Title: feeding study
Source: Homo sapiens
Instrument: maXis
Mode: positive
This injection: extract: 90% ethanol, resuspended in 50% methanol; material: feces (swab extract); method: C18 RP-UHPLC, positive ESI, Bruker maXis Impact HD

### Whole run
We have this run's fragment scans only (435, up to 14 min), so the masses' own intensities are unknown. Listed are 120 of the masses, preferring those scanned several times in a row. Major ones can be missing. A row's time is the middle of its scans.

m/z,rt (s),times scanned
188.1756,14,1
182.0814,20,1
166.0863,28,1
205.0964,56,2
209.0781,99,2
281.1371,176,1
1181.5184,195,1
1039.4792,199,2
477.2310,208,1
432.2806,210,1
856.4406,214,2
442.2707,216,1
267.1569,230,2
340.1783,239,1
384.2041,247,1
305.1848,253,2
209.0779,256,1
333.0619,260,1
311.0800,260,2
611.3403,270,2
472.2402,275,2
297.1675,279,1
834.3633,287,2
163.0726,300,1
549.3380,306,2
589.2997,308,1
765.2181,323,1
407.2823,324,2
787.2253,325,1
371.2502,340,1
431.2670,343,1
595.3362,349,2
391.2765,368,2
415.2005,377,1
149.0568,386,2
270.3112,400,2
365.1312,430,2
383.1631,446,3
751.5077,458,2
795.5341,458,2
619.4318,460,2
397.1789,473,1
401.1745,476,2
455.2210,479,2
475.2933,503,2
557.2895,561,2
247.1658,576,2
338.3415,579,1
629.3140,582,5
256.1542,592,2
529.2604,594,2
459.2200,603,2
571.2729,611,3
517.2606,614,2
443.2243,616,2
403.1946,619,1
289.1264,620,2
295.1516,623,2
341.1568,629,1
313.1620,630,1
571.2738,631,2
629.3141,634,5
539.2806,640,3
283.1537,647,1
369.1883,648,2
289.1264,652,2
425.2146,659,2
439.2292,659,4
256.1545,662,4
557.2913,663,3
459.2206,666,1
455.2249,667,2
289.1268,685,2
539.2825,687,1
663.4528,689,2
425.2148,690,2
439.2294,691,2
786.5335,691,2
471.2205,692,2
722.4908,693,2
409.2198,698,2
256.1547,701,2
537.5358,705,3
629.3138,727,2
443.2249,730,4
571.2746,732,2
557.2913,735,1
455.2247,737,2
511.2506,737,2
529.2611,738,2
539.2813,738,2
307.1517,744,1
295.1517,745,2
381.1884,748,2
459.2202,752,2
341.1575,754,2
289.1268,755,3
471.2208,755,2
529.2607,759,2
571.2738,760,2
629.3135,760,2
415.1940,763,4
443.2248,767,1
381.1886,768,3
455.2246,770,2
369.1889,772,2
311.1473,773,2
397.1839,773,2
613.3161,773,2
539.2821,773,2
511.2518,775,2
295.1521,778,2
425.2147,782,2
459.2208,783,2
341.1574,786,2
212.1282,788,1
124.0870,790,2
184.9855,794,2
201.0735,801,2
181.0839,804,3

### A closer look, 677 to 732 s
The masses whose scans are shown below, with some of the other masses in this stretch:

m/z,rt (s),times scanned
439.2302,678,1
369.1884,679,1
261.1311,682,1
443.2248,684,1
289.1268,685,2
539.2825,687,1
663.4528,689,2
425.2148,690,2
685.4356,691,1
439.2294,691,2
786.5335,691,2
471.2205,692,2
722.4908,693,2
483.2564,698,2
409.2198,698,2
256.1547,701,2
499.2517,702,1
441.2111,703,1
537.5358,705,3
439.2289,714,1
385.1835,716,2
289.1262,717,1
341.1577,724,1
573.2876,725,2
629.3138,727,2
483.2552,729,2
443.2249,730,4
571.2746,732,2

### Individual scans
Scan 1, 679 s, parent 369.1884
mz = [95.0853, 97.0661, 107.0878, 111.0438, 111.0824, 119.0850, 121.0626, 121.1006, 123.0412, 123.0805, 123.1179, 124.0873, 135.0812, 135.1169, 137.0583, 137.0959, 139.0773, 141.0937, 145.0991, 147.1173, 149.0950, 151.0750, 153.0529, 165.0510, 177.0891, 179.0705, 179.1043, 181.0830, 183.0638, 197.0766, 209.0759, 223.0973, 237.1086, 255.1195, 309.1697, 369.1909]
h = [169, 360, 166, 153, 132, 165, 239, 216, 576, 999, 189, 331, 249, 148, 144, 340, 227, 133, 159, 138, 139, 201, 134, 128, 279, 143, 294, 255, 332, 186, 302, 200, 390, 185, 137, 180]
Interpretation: Ion C17H30NaO7+, likely [M+Na]+ of C17H30O7; structure open. This scan alone may not settle the call. Confidence 0.76.
Fragment ions: 95.0853 = C7H11+ | 97.0661 = C6H9O+ | 111.0438 = C6H7O2+ | 119.0850 = C9H11+ | 121.1006 = C9H13+ | 123.1179 = C9H15+ | 135.0812 = C9H11O+ | 135.1169 = C10H15+ | 137.0959 = C9H13O+ | 147.1173 = C11H15+ | 151.0750 = C9H11O2+ | 153.0529 = C6H10NaO3+ | 165.0510 = C7H10NaO3+ | 179.1043 = C9H16NaO2+ | 369.1909 = precursor

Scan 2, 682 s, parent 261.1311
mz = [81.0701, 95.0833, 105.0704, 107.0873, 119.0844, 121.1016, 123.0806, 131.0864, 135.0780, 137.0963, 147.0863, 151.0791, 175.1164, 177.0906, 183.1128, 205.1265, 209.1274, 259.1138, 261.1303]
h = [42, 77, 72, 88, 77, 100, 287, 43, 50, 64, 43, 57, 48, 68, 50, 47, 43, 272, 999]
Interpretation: Ion formula probably C12H21O6+. The call may need more than this one scan.

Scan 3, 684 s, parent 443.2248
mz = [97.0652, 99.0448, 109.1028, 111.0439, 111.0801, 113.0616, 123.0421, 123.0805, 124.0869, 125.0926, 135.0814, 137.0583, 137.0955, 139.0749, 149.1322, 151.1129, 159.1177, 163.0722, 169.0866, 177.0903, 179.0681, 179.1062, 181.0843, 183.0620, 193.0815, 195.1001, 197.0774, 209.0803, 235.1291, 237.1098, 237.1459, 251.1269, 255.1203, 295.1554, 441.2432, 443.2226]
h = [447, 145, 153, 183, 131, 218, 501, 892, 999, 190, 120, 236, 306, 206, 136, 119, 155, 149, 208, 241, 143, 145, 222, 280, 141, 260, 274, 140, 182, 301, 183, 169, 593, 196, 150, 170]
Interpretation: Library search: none. Ranked ion formulas (unconfirmed): C20H36NaO9+ 0.12. Fragments with one fitting formula: 109.1028 C8H13+.

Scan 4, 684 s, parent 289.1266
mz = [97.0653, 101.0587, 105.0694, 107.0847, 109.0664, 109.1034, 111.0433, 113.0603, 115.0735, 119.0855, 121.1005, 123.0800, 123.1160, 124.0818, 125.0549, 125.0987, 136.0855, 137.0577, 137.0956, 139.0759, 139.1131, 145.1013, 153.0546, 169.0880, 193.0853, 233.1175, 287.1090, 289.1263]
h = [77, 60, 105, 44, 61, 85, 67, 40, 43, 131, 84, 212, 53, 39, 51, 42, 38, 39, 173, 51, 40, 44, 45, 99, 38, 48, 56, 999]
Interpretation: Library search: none. No formula scored well. Fragments with one fitting formula: 139.1131 C9H15O+, 109.0664 C7H9O+.

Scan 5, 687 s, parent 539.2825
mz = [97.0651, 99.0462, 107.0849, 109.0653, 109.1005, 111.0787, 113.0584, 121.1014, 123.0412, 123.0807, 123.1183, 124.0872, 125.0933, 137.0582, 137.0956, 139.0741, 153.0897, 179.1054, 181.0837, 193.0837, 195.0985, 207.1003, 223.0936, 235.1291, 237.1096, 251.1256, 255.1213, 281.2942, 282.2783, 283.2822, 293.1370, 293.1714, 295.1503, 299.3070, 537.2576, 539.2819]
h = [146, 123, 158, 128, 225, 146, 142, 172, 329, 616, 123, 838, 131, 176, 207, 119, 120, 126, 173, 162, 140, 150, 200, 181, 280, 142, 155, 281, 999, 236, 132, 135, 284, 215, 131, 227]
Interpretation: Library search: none. No formula scored well. Fragments with one fitting formula: 123.1183 C9H15+, 121.1014 C9H13+.

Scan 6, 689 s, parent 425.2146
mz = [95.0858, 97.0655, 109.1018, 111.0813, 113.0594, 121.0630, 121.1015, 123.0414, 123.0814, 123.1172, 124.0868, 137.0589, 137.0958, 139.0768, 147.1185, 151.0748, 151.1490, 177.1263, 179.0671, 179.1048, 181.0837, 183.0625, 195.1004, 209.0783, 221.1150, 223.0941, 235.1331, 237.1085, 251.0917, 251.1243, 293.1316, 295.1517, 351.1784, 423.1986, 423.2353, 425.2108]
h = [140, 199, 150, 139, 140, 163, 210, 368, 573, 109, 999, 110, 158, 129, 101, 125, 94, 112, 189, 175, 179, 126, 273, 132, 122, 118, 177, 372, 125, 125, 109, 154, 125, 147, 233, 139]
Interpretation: Ion formula probably C20H34NaO8+. The call may need more than this one scan. Confidence 0.67.
Fragment ions: 95.0858 = C7H11+ | 97.0655 = C6H9O+ | 109.1018 = C8H13+ | 111.0813 = C7H11O+ | 113.0594 = C6H9O2+ | 121.1015 = C9H13+ | 123.1172 = C9H15+ | 137.0958 = C9H13O+ | 139.0768 = C8H11O2+ | 147.1185 = C11H15+ | 151.0748 = C9H11O2+ | 151.1490 = C11H19+ | 251.0917 = C11H16NaO5+ | 251.1243 = C12H20NaO4+ | 425.2108 = precursor

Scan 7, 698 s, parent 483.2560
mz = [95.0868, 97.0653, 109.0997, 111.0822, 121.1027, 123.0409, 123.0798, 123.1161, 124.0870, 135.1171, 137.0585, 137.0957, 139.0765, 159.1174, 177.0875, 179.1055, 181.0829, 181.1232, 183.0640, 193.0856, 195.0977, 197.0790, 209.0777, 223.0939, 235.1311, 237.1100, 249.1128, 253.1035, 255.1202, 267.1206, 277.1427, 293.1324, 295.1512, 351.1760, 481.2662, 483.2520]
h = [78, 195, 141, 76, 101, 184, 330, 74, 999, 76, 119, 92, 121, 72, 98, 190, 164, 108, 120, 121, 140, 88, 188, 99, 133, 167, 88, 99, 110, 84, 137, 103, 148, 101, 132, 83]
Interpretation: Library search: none. Ranked ion formulas (unconfirmed): C23H40NaO9+ 0.14. Fragments with one fitting formula: 159.1174 C12H15+, 135.1171 C10H15+, 121.1027 C9H13+, 95.0868 C7H11+.

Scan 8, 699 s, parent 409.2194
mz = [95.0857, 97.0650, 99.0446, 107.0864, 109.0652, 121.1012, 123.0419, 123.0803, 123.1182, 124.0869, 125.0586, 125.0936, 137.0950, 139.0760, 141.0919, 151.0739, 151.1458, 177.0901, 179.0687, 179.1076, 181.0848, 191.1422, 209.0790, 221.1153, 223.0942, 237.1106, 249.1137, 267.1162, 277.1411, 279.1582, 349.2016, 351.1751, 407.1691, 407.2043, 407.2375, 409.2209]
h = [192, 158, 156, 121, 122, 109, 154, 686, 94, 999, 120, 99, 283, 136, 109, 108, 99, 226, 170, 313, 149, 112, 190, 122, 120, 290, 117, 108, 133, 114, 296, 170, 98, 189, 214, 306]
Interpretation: Ion formula probably C20H34NaO7+. The call may need more than this one scan. Confidence 0.68.
Fragment ions: 95.0857 = C7H11+ | 97.0650 = C6H9O+ | 99.0446 = C5H7O2+ | 107.0864 = C8H11+ | 109.0652 = C7H9O+ | 121.1012 = C9H13+ | 123.1182 = C9H15+ | 125.0936 = C6H14NaO+ | 139.0760 = C8H11O2+ | 141.0919 = C8H13O2+ | 179.1076 = C11H15O2+ | 277.1411 = C14H22NaO4+ | 351.1751 = C17H28NaO6+ (C3H6O lost) | 409.2209 = precursor

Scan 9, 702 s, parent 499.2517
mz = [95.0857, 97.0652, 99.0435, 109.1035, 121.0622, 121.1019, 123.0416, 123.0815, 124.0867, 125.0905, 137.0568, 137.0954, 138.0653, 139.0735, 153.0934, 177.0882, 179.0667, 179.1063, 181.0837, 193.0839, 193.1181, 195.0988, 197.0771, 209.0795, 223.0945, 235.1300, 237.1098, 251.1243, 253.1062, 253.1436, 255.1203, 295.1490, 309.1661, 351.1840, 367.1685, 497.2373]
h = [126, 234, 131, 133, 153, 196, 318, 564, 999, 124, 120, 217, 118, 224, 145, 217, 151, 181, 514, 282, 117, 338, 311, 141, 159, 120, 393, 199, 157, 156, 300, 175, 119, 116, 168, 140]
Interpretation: Ion formula probably C23H40NaO10+. Confidence 0.56.
Fragment ions: 95.0857 = C7H11+ | 97.0652 = C6H9O+ | 99.0435 = C5H7O2+ | 121.1019 = C9H13+ | 139.0735 = C6H12NaO2+ | 177.0882 = C9H14NaO2+ | 179.1063 = C11H15O2+ | 193.1181 = C10H18NaO2+ | 251.1243 = C12H20NaO4+ | 309.1661 = C15H26NaO5+

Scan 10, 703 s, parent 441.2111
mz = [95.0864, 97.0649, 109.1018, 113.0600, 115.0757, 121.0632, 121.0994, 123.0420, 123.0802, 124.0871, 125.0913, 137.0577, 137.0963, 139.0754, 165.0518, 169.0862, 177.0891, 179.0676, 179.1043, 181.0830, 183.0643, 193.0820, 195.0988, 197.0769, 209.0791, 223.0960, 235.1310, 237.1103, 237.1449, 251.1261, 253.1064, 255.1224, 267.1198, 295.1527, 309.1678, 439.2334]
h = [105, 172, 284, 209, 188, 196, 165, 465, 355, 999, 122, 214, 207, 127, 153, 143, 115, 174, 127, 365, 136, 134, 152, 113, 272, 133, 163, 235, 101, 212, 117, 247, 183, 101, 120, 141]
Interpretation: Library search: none. Ranked ion formulas (unconfirmed): C20H34NaO9+ 0.10. Precursor loses C5H8O4 to 309.1678. Fragments with one fitting formula: 109.1018 C8H13+, 95.0864 C7H11+.

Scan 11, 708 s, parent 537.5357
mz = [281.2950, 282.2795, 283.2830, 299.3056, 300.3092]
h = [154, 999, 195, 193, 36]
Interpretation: [M+H]+ of C34H68N2O2; a weak lead is N-[2-(hexadecanoylamino)ethyl]hexadecanamide, CCCCCCCCCCCCCCCC(=O)NCCNC(=O)CCCCCCCCCCCCCCC or something close to it. Confidence 0.68. Class: Fatty Acyls.
Fragment ions: 281.2950 = C18H37N2+ | 282.2795 = C18H36NO+ | 299.3056 = C18H39N2O+

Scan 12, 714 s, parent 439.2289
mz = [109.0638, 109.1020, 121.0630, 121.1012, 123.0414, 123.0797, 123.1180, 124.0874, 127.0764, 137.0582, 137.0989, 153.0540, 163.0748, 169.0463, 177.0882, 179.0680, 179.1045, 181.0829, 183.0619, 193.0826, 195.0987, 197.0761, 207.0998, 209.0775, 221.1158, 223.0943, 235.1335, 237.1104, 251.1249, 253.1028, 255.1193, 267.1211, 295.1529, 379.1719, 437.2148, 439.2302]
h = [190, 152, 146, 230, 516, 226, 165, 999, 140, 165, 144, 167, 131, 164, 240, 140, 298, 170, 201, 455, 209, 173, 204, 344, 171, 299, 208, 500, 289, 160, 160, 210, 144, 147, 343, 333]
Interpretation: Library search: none. No formula scored well. Fragments with one fitting formula: 123.1180 C9H15+, 109.1020 C8H13+.

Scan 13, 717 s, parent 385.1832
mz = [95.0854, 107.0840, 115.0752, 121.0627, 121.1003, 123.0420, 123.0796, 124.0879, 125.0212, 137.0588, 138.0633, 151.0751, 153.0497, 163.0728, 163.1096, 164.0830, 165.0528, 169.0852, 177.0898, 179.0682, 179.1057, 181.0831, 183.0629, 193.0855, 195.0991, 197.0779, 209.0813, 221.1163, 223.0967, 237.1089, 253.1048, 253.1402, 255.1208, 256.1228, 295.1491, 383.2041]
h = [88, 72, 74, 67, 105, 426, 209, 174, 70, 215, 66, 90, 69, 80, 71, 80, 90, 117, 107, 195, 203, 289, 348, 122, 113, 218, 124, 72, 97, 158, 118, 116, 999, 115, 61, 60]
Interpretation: Ion formula probably C17H30NaO8+. Confidence 0.60.
Fragment ions: 95.0854 = C7H11+ | 115.0752 = C6H11O2+ | 125.0212 = C4H6NaO3+ | 151.0751 = C9H11O2+ | 163.0728 = C8H12NaO2+ | 163.1096 = C9H16NaO+ | 165.0528 = C7H10NaO3+ | 221.1163 = C11H18NaO3+ | 253.1048 = C11H18NaO5+ | 253.1402 = C12H22NaO4+

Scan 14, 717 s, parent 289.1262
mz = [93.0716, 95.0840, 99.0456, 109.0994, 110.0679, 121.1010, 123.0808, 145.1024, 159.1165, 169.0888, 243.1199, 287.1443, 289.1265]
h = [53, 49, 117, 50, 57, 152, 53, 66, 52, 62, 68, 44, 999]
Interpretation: [M+Na]+ of C12H18N4O3; best candidate, uncertain: 8-Methoxymethyl-3-isobutyl-1-methylxanthine, COCc1nc2c(=O)n(C)c(=O)n(CC(C)C)c2[nH]1. This scan alone may not settle the call. Confidence 0.56.
Chance of each structure for C12H18N4O3 [M+Na]+: 56% 8-Methoxymethyl-3-isobutyl-1-methylxanthine, COCc1nc2c(=O)n(C)c(=O)n(CC(C)C)c2[nH]1 | 44% something else
Fragment ions: 99.0456 = C5H7O2+ | 110.0679 = C3H9N3Na+ | 121.1010 = C9H13+ | 243.1199 = C11H16N4NaO+ (CH2O2 lost) | 289.1265 = precursor

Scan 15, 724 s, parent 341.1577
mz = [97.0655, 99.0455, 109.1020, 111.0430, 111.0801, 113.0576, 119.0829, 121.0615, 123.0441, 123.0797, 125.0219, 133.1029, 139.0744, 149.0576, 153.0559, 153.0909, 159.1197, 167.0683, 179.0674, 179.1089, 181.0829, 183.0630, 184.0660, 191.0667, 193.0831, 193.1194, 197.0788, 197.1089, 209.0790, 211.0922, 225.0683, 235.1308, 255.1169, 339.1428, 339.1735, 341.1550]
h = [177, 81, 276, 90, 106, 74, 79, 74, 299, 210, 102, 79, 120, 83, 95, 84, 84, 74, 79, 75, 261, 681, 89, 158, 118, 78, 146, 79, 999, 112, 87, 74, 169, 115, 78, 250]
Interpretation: Ion formula probably C15H26NaO7+. The call may need more than this one scan. Confidence 0.59.
Fragment ions: 97.0655 = C6H9O+ | 99.0455 = C5H7O2+ | 109.1020 = C8H13+ | 111.0801 = C7H11O+ | 113.0576 = C4H10NaO2+ | 133.1029 = C10H13+ | 149.0576 = C7H10NaO2+ | 153.0559 = C8H9O3+ | 153.0909 = C9H13O2+ | 167.0683 = C7H12NaO3+ | 191.0667 = C9H12NaO3+ | 193.1194 = C10H18NaO2+ | 211.0922 = C9H16NaO4+ | 341.1550 = precursor

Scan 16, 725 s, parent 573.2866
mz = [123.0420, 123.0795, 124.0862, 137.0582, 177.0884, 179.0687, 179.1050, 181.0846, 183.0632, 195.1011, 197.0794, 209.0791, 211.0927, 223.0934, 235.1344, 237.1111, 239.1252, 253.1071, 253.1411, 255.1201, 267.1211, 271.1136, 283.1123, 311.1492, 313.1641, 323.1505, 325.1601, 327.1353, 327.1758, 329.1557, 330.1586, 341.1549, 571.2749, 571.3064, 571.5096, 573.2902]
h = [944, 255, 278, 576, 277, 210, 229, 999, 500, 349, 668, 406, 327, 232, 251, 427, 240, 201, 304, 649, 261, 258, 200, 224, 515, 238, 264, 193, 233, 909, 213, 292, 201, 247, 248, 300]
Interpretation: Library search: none. Ranked ion formulas (unconfirmed): C26H46NaO12+ 0.12.

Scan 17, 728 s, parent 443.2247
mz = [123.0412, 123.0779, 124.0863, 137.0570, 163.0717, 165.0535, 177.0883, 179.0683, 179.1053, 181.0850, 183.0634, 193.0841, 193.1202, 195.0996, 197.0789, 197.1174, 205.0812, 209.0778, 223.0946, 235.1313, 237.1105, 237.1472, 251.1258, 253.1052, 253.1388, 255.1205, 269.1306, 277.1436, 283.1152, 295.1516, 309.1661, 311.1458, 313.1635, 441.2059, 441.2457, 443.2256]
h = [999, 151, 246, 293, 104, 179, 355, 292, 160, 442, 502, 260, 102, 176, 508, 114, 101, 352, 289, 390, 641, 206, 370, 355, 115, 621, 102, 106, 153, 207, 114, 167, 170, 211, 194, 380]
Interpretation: Ion formula probably C20H36NaO9+. This scan alone may not settle the call. Confidence 0.72.
Fragment ions: 163.0717 = C8H12NaO2+ | 177.0883 = C9H14NaO2+ | 193.1202 = C10H18NaO2+ | 197.1174 = C11H17O3+ | 251.1258 = C12H20NaO4+ | 253.1052 = C11H18NaO5+ | 253.1388 = C12H22NaO4+ | 277.1436 = C14H22NaO4+ | 283.1152 = C12H20NaO6+ | 309.1661 = C15H26NaO5+ | 311.1458 = C14H24NaO6+ | 443.2256 = precursor

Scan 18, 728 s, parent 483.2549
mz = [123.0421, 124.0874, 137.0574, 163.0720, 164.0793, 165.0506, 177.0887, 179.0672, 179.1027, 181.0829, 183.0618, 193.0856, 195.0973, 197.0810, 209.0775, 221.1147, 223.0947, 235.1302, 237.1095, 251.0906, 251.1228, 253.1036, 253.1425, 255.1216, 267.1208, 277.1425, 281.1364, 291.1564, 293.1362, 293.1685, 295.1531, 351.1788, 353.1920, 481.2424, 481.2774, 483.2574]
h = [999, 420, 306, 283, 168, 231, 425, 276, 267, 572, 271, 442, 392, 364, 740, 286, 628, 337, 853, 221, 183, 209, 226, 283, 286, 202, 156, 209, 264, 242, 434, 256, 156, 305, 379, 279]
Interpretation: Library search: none. Ranked ion formulas (unconfirmed): C23H40NaO9+ 0.10.

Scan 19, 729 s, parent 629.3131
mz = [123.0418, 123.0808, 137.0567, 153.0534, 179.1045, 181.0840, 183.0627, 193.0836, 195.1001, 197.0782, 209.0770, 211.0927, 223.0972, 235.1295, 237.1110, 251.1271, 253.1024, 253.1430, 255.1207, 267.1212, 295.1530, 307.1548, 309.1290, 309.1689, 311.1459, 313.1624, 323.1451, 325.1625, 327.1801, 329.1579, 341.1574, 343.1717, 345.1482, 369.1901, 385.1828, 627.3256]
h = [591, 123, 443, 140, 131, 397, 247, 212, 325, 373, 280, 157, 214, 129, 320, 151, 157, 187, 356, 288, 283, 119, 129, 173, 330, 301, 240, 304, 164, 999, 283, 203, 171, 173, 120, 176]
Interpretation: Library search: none. Ranked ion formulas (unconfirmed): C29H50NaO13+ 0.10.

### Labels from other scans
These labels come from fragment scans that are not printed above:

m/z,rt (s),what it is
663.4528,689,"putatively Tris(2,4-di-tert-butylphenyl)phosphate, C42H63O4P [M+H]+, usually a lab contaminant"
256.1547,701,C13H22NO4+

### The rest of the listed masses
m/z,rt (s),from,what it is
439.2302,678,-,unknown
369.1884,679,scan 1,probably C17H30O7 [M+Na]+
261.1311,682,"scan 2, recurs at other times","tentatively C12H21O6+ (perhaps background, or a peak's tail)"
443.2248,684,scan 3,unknown
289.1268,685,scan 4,unknown
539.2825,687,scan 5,unknown
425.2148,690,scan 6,tentatively C20H34NaO8+
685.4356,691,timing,"probably [M+Na]+ of the molecule that gives 663.4528 (putatively Tris(2,4-di-tert-butylphenyl)phosphate), usually a lab contaminant"
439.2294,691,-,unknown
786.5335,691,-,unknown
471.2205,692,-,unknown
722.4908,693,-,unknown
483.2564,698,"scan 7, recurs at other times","unknown (perhaps background, or a peak's tail)"
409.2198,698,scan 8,tentatively C20H34NaO7+
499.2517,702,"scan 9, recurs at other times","tentatively C23H40NaO10+ (perhaps background, or a peak's tail)"
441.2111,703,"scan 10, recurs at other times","unknown (perhaps background, or a peak's tail)"
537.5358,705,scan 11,"tentatively N-[2-(hexadecanoylamino)ethyl]hexadecanamide or an isomer, C34H68N2O2 [M+H]+, usually a lab contaminant"
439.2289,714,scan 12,unknown
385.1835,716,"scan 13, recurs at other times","tentatively C17H30NaO8+ (perhaps background, or a peak's tail)"
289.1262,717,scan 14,"tentatively 8-Methoxymethyl-3-isobutyl-1-methylxanthine, C12H18N4O3 [M+Na]+"
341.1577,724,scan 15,tentatively C15H26NaO7+
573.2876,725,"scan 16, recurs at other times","unknown (perhaps background, or a peak's tail)"
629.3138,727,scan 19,unknown
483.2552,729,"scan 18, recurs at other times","unknown (perhaps background, or a peak's tail)"
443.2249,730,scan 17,tentatively C20H36NaO9+
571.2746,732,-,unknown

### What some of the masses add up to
- At 689 s, 2 masses probably come from one molecule, putatively Tris(2,4-di-tert-butylphenyl)phosphate (C42H63O4P), usually a lab contaminant: 663.4528 [M+H]+ and 685.4356 [M+Na]+.